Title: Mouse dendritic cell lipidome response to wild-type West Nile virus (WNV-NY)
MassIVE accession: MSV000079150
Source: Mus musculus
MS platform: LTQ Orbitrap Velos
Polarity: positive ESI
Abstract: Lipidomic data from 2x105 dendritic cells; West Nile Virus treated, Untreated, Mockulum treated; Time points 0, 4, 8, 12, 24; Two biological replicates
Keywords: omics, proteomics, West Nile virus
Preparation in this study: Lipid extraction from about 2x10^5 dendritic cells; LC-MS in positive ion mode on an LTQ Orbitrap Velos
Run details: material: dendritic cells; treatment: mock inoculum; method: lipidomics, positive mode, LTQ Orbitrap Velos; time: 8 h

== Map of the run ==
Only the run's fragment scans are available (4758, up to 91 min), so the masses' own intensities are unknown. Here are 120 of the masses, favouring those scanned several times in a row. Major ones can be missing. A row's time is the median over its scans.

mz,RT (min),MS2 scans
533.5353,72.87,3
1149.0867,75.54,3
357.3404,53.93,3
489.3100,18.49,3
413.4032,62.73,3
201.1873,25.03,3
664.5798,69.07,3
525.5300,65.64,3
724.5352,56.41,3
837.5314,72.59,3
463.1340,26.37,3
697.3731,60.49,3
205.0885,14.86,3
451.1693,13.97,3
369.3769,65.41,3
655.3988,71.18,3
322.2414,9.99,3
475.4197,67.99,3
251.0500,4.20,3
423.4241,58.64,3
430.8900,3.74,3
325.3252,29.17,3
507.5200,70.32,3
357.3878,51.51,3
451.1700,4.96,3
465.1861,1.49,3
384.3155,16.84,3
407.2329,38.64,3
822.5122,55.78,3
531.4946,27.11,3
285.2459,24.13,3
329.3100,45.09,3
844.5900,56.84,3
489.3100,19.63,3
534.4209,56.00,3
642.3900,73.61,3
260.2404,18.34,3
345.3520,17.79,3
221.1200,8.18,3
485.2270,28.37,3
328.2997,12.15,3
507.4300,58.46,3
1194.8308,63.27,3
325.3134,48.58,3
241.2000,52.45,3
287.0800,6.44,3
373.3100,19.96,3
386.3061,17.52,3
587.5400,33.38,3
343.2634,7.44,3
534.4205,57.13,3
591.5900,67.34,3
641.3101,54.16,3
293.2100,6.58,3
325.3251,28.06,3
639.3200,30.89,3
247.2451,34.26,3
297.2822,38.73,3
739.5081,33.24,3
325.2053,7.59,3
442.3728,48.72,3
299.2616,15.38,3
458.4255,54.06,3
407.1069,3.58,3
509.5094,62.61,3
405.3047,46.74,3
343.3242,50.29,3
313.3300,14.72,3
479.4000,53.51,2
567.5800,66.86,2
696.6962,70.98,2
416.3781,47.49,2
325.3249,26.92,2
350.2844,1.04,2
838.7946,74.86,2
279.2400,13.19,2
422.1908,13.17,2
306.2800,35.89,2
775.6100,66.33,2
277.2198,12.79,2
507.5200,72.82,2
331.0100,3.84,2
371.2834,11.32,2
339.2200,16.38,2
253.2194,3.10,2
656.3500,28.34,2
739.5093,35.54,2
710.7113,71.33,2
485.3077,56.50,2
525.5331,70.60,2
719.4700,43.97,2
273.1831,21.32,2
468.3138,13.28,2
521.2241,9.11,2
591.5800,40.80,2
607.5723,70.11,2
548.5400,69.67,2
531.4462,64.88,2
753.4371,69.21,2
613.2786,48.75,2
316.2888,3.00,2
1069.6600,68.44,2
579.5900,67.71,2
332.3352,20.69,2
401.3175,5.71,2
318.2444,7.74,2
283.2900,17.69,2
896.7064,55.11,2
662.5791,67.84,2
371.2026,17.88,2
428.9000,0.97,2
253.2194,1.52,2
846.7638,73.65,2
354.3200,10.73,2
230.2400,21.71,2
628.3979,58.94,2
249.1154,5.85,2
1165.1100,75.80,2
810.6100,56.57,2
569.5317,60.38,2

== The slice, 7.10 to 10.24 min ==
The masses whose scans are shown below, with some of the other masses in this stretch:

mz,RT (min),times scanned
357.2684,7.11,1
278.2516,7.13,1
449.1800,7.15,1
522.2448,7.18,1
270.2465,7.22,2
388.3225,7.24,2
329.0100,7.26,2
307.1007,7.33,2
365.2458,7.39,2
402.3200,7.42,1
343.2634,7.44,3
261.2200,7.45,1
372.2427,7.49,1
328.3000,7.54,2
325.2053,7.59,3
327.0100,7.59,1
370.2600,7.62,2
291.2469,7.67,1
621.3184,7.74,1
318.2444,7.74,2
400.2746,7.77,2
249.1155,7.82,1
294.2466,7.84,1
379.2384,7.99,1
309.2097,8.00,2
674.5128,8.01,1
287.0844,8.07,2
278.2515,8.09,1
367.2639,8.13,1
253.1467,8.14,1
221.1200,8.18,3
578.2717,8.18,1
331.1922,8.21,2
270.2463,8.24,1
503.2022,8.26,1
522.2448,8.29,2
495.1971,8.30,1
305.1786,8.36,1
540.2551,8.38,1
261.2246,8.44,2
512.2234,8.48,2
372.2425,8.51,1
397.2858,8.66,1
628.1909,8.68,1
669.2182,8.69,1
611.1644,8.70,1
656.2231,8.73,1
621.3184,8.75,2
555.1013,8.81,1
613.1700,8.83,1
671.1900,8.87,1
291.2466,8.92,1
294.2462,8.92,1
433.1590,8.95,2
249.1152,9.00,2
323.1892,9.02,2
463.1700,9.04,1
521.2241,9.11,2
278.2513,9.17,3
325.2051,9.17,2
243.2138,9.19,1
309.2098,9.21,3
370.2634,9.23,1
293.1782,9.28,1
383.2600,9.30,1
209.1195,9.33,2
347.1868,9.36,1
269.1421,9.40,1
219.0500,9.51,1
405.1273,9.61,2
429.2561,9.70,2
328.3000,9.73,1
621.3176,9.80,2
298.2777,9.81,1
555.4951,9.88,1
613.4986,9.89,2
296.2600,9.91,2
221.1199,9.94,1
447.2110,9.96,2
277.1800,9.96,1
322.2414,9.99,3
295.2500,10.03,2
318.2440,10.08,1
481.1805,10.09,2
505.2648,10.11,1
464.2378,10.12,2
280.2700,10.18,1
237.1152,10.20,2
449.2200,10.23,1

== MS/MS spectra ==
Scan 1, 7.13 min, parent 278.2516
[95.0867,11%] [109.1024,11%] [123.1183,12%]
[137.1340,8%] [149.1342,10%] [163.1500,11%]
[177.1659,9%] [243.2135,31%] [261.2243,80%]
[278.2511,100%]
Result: The ion is C18H32NO+.
Fragment ions:
  95.0867 C7H11+
  109.1024 C8H13+
  123.1183 C9H15+
  137.1340 C10H17+
  149.1342 C11H17+
  163.1500 C12H19+
  177.1659 C13H21+
  243.2135 C18H27+ loss of H2O + NH3
  261.2243 C18H29O+ loss of NH3
  278.2511 C18H32NO+ (precursor)

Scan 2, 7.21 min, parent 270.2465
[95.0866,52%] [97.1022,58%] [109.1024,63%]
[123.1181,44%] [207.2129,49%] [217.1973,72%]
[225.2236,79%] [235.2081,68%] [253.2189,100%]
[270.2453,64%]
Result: The ion is C16H32NO2+.
Fragment ions:
  95.0866 C7H11+
  97.1022 C7H13+
  109.1024 C8H13+
  123.1181 C9H15+
  207.2129 C15H27+ loss of CH5NO2
  217.1973 C16H25+ loss of 2 H2O + NH3
  225.2236 C15H29O+ loss of CH3NO
  235.2081 C16H27O+ loss of H2O + NH3
  253.2189 C16H29O2+ loss of NH3
  270.2453 C16H32NO2+ (precursor)

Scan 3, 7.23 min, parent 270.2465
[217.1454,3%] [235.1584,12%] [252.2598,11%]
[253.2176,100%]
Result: The ion is C16H32NO2+.
Fragment ions:
  253.2176 C16H29O2+ loss of NH3

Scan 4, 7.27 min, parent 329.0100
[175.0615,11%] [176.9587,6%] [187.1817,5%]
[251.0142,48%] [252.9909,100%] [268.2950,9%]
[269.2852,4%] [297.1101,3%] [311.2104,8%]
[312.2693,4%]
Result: Tentative formulas, best first: C12H10O9P+, score 0.21. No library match.

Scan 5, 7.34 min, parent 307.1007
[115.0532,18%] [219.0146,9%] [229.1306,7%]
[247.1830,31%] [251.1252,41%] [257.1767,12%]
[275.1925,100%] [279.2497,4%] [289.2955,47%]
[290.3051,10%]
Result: Best ion formula, uncertain: C19H15O4+. A better scan would help confirm this. Some main peaks are unassigned, so the spectrum may be mixed.

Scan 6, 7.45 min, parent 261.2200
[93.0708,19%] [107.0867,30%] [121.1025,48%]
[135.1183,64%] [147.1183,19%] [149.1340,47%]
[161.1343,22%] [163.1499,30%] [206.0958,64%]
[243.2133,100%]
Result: Likely formula C18H28O ([M+H]+, ion C18H29O+).
Fragment ions:
  93.0708 C7H9+
  107.0867 C8H11+
  121.1025 C9H13+
  135.1183 C10H15+
  147.1183 C11H15+
  149.1340 C11H17+
  161.1343 C12H17+
  163.1499 C12H19+ loss of C6H10O
  243.2133 C18H27+ loss of H2O

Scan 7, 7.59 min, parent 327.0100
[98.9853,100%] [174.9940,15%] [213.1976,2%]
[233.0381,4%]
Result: Best ion formula, uncertain: C9H19Cl3O4P+.

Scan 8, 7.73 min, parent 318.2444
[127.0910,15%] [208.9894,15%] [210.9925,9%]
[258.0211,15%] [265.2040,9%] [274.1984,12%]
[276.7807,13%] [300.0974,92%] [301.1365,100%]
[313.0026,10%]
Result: Best ion formula, uncertain: C20H32NO2+. Some main peaks are unassigned, so the spectrum may be mixed.

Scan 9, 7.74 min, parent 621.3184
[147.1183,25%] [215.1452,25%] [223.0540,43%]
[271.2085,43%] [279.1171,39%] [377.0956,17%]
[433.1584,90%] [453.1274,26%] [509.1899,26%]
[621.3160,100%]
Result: Likely formula C33H50O7P2 ([M+H]+, ion C33H51O7P2+). Likely class: Benzene and substituted derivatives.
Fragment ions:
  147.1183 C11H15+
  215.1452 C15H19O+
  271.2085 C19H27O+
  377.0956 C15H23O7P2+
  433.1584 C19H31O7P2+
  453.1274 C21H27O7P2+
  509.1899 C25H35O7P2+
  621.3160 C33H51O7P2+ (precursor)

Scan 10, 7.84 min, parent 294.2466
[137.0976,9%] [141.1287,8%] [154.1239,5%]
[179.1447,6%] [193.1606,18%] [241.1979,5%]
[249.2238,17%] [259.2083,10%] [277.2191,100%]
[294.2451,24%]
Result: The ion is C18H32NO2+.
Fragment ions:
  137.0976 C9H13O+
  141.1287 C9H17O+
  154.1239 C9H16NO+
  179.1447 C12H19O+
  193.1606 C13H21O+
  241.1979 C18H25+ loss of 2 H2O + NH3
  249.2238 C17H29O+ loss of CH3NO
  259.2083 C18H27O+ loss of H2O + NH3
  277.2191 C18H29O2+ loss of NH3
  294.2451 C18H32NO2+ (precursor)

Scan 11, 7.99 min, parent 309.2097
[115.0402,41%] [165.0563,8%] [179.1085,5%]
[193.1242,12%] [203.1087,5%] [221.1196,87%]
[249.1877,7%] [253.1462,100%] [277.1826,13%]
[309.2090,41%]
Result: Likely formula C18H28O4 ([M+H]+, ion C18H29O4+).
Fragment ions:
  115.0402 C5H7O3+
  165.0563 C9H9O3+
  179.1085 C11H15O2+
  193.1242 C12H17O2+
  221.1196 C13H17O3+ loss of C5H12O
  249.1877 C16H25O2+ loss of C2H4O2
  253.1462 C14H21O4+ loss of C4H8
  277.1826 C17H25O3+ loss of CH4O
  309.2090 C18H29O4+ (precursor)

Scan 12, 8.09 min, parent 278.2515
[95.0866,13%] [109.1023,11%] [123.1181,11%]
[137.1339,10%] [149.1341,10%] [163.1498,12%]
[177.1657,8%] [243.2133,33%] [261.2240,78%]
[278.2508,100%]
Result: The ion is C18H32NO+.
Fragment ions:
  95.0866 C7H11+
  109.1023 C8H13+
  123.1181 C9H15+
  137.1339 C10H17+
  149.1341 C11H17+
  163.1498 C12H19+
  177.1657 C13H21+
  243.2133 C18H27+ loss of H2O + NH3
  261.2240 C18H29O+ loss of NH3
  278.2508 C18H32NO+ (precursor)

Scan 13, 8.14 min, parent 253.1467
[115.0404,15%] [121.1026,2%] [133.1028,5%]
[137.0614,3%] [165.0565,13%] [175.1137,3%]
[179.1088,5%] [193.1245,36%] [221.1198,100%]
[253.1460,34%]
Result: Likely formula C14H20O4 ([M+H]+, ion C14H21O4+).
Fragment ions:
  115.0404 C5H7O3+
  133.1028 C10H13+
  165.0565 C9H9O3+ loss of C5H12O
  179.1088 C11H15O2+ loss of C3H6O2
  193.1245 C12H17O2+ loss of C2H4O2
  221.1198 C13H17O3+ loss of CH4O
  253.1460 C14H21O4+ (precursor)
Candidates for C14H20O4 [M+H]+, with the chance of each:
  0.09 COC(=O)CCC(=O)C1=C(C)C(=O)CCC1(C)C (in silico)
  0.07 COC(=O)C1(C)CC2C(=O)CC1(C)C(=O)C2(C)C
  0.84 other

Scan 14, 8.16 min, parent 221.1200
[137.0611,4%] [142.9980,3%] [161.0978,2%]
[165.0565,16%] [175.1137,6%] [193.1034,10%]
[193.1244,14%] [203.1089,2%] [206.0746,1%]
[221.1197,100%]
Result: Likely formula C13H16O3 ([M+H]+, ion C13H17O3+).
Fragment ions:
  137.0611 C8H9O2+ loss of C5H8O
  161.0978 C11H13O+ loss of C2H4O2
  165.0565 C9H9O3+ loss of C4H8
  175.1137 C12H15O+ loss of CH2O2
  193.1244 C12H17O2+ loss of CO
  203.1089 C13H15O2+ loss of H2O
  221.1197 C13H17O3+ (precursor)
Candidates for C13H16O3 [M+H]+, with the chance of each:
  0.10 8-methoxy-2,2-dimethyl-3,4-dihydrochromene-6-carbaldehyde, COc1cc(C=O)cc2c1OC(C)(C)CC2
  0.04 7-methoxy-2,2-dimethyl-3,4-dihydrochromene-6-carbaldehyde, COc1cc2c(cc1C=O)CCC(C)(C)O2
  0.03 2-hydroxy-4-methoxy-5-(2-methylbut-3-en-2-yl)benzaldehyde, C=CC(C)(C)c1cc(C=O)c(O)cc1OC
  0.83 other

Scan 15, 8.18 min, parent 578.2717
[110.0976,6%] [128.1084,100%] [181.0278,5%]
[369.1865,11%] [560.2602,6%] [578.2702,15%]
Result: Tentative formulas, best first: C33H41NO6P+, score 0.86; C35H36N3O5+, score 0.09. If C33H41NO6P+: fragments: 560.2602 C33H39NO5P+, 181.0278 C5H10O5P+, 128.1084 C7H14NO+, 110.0976 C7H12N+. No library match.

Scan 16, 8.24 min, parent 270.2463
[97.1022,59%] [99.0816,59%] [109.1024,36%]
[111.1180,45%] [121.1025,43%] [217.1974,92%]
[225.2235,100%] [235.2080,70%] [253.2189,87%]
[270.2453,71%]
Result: The ion is C16H32NO2+.
Fragment ions:
  97.1022 C7H13+
  99.0816 C6H11O+
  109.1024 C8H13+
  111.1180 C8H15+
  121.1025 C9H13+
  217.1974 C16H25+ loss of 2 H2O + NH3
  225.2235 C15H29O+ loss of CH3NO
  235.2080 C16H27O+ loss of H2O + NH3
  253.2189 C16H29O2+ loss of NH3
  270.2453 C16H32NO2+ (precursor)

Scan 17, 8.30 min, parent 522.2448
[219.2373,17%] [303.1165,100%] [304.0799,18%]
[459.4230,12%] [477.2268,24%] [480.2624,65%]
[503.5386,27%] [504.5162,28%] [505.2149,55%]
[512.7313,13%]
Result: Precursor loses CH3NO to 477.2268. No formula scored well. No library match.

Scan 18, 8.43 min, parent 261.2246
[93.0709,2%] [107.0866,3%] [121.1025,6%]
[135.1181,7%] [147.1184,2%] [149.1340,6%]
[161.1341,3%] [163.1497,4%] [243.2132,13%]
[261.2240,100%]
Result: The ion is C18H29O+.
Fragment ions:
  93.0709 C7H9+
  107.0866 C8H11+
  121.1025 C9H13+
  135.1181 C10H15+
  147.1184 C11H15+
  149.1340 C11H17+
  161.1341 C12H17+
  163.1497 C12H19+ loss of C6H10O
  243.2132 C18H27+ loss of H2O
  261.2240 C18H29O+ (precursor)

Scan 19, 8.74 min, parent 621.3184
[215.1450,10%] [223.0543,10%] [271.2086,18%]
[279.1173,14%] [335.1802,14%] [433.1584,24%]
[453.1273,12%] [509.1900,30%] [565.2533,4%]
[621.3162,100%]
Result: Likely formula C33H50O7P2 ([M+H]+, ion C33H51O7P2+).
Fragment ions:
  215.1450 C15H19O+
  223.0543 C11H12O3P+
  271.2086 C19H27O+
  433.1584 C19H31O7P2+
  453.1273 C21H27O7P2+
  509.1900 C25H35O7P2+
  565.2533 C29H43O7P2+ loss of C4H8
  621.3162 C33H51O7P2+ (precursor)

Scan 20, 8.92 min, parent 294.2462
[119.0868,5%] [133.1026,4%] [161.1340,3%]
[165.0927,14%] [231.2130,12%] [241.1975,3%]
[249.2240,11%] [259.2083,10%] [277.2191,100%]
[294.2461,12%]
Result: The ion is C18H32NO2+.
Fragment ions:
  119.0868 C9H11+
  133.1026 C10H13+
  165.0927 C10H13O2+
  231.2130 C17H27+ loss of CH5NO2
  249.2240 C17H29O+ loss of CH3NO
  259.2083 C18H27O+ loss of H2O + NH3
  277.2191 C18H29O2+ loss of NH3
  294.2461 C18H32NO2+ (precursor)

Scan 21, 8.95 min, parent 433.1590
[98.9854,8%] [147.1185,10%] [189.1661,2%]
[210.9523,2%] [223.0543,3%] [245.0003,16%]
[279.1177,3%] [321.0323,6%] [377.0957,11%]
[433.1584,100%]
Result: Precursor loses C4H8 to 377.0957. Small ions: 147.1185 C11H15+. No formula scored well. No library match.

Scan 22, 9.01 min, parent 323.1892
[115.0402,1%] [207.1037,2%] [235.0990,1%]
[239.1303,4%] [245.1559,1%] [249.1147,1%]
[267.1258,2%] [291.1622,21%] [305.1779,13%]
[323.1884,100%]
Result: Precursor loses H2O to 305.1779, CH4O to 291.1622. Tentative formulas, best first: C18H27O5+, score 0.87. Top candidate: [M+H]+ of C18H26O5. If C18H27O5+: fragments: 305.1779 C18H25O4+, 291.1622 C17H23O4+, 267.1258 C14H19O5+, 249.1147 C14H17O4+, 245.1559 C16H21O2+, 239.1303 C13H19O4+, 235.0990 C13H15O4+, 207.1037 C12H15O3+, 115.0402 C5H7O3+. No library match.

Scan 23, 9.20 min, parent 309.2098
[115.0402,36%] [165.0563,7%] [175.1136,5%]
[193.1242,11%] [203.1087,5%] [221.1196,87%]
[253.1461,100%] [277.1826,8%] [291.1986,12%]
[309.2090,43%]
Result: Likely formula C18H28O4 ([M+H]+, ion C18H29O4+).
Fragment ions:
  115.0402 C5H7O3+
  165.0563 C9H9O3+
  175.1136 C12H15O+
  193.1242 C12H17O2+
  221.1196 C13H17O3+ loss of C5H12O
  253.1461 C14H21O4+ loss of C4H8
  277.1826 C17H25O3+ loss of CH4O
  291.1986 C18H27O3+ loss of H2O
  309.2090 C18H29O4+ (precursor)

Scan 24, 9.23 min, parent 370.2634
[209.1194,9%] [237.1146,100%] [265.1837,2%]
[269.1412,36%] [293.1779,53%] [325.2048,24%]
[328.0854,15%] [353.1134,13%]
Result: Precursor loses C2H7N to 325.2048. Tentative formulas, best first: C20H36NO5+, score 0.18. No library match.

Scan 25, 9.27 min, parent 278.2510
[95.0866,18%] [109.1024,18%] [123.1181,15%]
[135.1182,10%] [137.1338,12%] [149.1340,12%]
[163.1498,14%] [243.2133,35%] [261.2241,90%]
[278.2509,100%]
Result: The ion is C18H32NO+.
Fragment ions:
  95.0866 C7H11+
  109.1024 C8H13+
  123.1181 C9H15+
  135.1182 C10H15+
  137.1338 C10H17+
  149.1340 C11H17+
  163.1498 C12H19+
  243.2133 C18H27+ loss of H2O + NH3
  261.2241 C18H29O+ loss of NH3
  278.2509 C18H32NO+ (precursor)

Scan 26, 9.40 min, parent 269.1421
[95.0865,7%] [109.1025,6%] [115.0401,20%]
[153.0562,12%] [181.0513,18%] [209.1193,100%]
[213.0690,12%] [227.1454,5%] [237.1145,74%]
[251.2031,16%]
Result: Precursor loses CH4O to 237.1145, C2H4O2 to 209.1193. Small ions: 109.1025 C8H13+. Tentative formulas, best first: C14H21O5+, score 0.46. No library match.

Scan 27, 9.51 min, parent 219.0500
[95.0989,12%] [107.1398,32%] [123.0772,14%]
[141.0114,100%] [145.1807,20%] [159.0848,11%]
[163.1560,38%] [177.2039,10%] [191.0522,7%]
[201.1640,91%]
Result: The ion is C12H11O2S+. A better scan would help confirm this. Some main peaks are unassigned, so the spectrum may be mixed.

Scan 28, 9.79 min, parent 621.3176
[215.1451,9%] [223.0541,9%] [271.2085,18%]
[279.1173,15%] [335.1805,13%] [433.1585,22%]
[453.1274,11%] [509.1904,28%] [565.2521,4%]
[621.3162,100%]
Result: Likely formula C33H50O7P2 ([M+H]+, ion C33H51O7P2+). Likely class: Benzene and substituted derivatives.
Fragment ions:
  215.1451 C15H19O+
  271.2085 C19H27O+
  433.1585 C19H31O7P2+
  453.1274 C21H27O7P2+
  509.1904 C25H35O7P2+
  565.2521 C29H43O7P2+ loss of C4H8
  621.3162 C33H51O7P2+ (precursor)

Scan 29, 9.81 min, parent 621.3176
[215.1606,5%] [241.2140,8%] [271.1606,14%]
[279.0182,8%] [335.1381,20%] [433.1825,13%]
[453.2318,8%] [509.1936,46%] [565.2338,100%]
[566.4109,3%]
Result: The ion is C33H51O7P2+. A better scan would help confirm this. Some main peaks are unassigned, so the spectrum may be mixed.

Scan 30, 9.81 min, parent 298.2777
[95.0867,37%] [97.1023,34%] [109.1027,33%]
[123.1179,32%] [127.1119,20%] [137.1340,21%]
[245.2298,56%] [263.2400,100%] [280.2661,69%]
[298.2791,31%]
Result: The ion is C18H36NO2+.
Fragment ions:
  95.0867 C7H11+
  97.1023 C7H13+
  109.1027 C8H13+
  123.1179 C9H15+
  127.1119 C8H15O+
  137.1340 C10H17+
  245.2298 C18H29+ loss of 2 H2O + NH3
  263.2400 C18H31O+ loss of H2O + NH3
  280.2661 C18H34NO+ loss of H2O
  298.2791 C18H36NO2+ (precursor)

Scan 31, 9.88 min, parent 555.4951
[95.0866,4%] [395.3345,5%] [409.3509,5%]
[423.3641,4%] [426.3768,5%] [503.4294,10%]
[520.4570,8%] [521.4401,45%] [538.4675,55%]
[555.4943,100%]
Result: Precursor loses NH3 to 538.4675, H2O + NH3 to 520.4570. Tentative formulas, best first: C36H63N2O2+, score 0.45. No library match.

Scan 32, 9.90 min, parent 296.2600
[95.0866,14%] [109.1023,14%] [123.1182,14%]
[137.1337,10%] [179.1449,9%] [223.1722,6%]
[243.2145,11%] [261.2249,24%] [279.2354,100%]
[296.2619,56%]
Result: The ion is C18H34NO2+.
Fragment ions:
  95.0866 C7H11+
  109.1023 C8H13+
  123.1182 C9H15+
  137.1337 C10H17+
  179.1449 C12H19O+
  223.1722 C14H23O2+ loss of C4H11N
  243.2145 C18H27+ loss of 2 H2O + NH3
  261.2249 C18H29O+ loss of H2O + NH3
  279.2354 C18H31O2+ loss of NH3
  296.2619 C18H34NO2+ (precursor)

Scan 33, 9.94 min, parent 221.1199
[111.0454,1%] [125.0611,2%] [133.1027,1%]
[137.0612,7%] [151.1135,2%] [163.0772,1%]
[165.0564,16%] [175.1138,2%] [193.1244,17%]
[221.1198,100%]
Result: Likely formula C13H16O3 ([M+H]+, ion C13H17O3+).
Fragment ions:
  125.0611 C7H9O2+ loss of C6H8O
  133.1027 C10H13+ loss of C3H4O3
  137.0612 C8H9O2+ loss of C5H8O
  151.1135 C10H15O+ loss of C3H2O2
  165.0564 C9H9O3+ loss of C4H8
  175.1138 C12H15O+ loss of CH2O2
  193.1244 C12H17O2+ loss of CO
  221.1198 C13H17O3+ (precursor)
Candidates for C13H16O3 [M+H]+, with the chance of each:
  0.11 8-methoxy-2,2-dimethyl-3,4-dihydrochromene-6-carbaldehyde, COc1cc(C=O)cc2c1OC(C)(C)CC2
  0.04 7-methoxy-2,2-dimethyl-3,4-dihydrochromene-6-carbaldehyde, COc1cc2c(cc1C=O)CCC(C)(C)O2
  0.03 2-hydroxy-4-methoxy-5-(2-methylbut-3-en-2-yl)benzaldehyde, C=CC(C)(C)c1cc(C=O)c(O)cc1OC
  0.82 other

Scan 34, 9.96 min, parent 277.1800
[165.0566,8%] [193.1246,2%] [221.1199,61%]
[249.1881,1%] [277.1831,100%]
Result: Best ion formula, uncertain: C17H25O3+.
Fragment ions:
  165.0566 C9H9O3+
  221.1199 C13H17O3+ loss of C4H8
  277.1831 C17H25O3+ (precursor)

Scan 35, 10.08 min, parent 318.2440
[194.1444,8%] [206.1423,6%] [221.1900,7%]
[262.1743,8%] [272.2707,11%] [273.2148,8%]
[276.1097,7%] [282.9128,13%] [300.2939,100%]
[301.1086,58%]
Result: Best ion formula, uncertain: C18H33NNaO2+. Another ion of the same compound would help confirm this.

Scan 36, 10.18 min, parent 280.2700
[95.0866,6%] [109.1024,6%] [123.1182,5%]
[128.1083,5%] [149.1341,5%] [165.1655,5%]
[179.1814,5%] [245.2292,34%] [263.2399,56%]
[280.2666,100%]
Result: No formula scored well. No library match.

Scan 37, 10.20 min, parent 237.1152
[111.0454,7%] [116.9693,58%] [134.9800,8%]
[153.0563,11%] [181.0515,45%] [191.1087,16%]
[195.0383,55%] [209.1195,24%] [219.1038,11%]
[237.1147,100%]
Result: The ion is C13H17O4+.

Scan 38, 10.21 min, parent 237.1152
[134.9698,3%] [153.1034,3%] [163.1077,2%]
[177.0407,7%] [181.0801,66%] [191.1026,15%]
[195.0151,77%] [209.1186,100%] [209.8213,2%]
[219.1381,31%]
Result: The ion is C13H17O4+. A better scan would help confirm this. Some main peaks are unassigned, so the spectrum may be mixed.

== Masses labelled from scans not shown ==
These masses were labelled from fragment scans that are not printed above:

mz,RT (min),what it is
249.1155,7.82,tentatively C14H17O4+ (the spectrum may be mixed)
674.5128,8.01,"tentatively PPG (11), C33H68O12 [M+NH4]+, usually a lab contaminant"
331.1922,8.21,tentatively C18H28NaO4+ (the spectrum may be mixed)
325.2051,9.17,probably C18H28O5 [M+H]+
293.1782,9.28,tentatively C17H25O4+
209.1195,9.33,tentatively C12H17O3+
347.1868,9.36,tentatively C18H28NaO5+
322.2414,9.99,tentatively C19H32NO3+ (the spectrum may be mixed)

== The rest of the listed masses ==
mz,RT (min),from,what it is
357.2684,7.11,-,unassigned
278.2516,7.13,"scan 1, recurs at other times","C18H32NO+ (perhaps background, or a peak's tail)"
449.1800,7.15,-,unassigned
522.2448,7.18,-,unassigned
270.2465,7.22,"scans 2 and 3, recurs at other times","C16H32NO2+ (perhaps background, or a peak's tail)"
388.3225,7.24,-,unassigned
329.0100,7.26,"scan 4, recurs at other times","unassigned (perhaps background, or a peak's tail)"
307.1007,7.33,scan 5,tentatively C19H15O4+ (the spectrum may be mixed)
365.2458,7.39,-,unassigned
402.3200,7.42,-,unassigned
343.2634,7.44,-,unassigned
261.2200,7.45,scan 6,probably C18H28O [M+H]+
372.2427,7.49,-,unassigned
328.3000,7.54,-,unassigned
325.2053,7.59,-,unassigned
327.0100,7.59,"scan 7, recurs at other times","tentatively C9H19Cl3O4P+ (perhaps background, or a peak's tail)"
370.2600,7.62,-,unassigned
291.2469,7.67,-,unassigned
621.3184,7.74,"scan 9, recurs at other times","probably C33H50O7P2 [M+H]+ (perhaps background, or a peak's tail)"
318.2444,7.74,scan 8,tentatively C20H32NO2+ (the spectrum may be mixed)
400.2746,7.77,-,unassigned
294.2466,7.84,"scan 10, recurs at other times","C18H32NO2+ (perhaps background, or a peak's tail)"
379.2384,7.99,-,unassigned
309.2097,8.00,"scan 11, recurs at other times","probably C18H28O4 [M+H]+ (perhaps background, or a peak's tail)"
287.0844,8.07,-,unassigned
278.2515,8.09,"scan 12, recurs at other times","C18H32NO+ (perhaps background, or a peak's tail)"
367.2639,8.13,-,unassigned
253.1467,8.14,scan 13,probably C14H20O4 [M+H]+
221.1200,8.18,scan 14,probably C13H16O3 [M+H]+
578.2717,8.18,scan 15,unassigned
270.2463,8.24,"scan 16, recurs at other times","C16H32NO2+ (perhaps background, or a peak's tail)"
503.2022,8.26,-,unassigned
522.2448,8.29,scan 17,unassigned
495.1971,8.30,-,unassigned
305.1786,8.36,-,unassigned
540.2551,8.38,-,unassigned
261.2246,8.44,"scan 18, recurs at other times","C18H29O+ (perhaps background, or a peak's tail)"
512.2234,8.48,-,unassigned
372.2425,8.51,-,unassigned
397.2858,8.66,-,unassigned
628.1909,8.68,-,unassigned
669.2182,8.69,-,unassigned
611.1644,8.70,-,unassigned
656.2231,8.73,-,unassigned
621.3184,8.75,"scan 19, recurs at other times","probably C33H50O7P2 [M+H]+ (perhaps background, or a peak's tail)"
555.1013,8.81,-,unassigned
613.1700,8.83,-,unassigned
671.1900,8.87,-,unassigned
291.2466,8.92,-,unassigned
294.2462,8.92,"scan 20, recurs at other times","C18H32NO2+ (perhaps background, or a peak's tail)"
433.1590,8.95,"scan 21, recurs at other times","unassigned (perhaps background, or a peak's tail)"
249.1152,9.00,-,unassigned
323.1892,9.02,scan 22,unassigned
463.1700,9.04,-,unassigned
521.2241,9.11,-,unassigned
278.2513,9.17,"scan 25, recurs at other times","C18H32NO+ (perhaps background, or a peak's tail)"
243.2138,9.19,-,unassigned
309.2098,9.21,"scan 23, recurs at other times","probably C18H28O4 [M+H]+ (perhaps background, or a peak's tail)"
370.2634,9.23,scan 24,unassigned
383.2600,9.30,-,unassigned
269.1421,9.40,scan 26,unassigned
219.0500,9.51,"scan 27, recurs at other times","probably C12H11O2S+ (the spectrum may be mixed) (perhaps background, or a peak's tail)"
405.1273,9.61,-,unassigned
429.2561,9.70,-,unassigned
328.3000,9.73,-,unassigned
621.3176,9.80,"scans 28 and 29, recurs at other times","probably C33H50O7P2 [M+H]+ (perhaps background, or a peak's tail)"
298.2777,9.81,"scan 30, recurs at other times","C18H36NO2+ (perhaps background, or a peak's tail)"
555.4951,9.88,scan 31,unassigned
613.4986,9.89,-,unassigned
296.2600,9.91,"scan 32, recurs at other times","C18H34NO2+ (perhaps background, or a peak's tail)"
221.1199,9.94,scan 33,probably C13H16O3 [M+H]+
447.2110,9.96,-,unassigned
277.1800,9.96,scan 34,tentatively C17H25O3+
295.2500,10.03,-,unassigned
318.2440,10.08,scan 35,tentatively C18H33NNaO2+
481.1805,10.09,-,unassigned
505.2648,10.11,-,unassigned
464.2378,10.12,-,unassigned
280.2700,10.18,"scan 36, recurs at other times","unassigned (perhaps background, or a peak's tail)"
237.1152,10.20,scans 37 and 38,probably C13H17O4+
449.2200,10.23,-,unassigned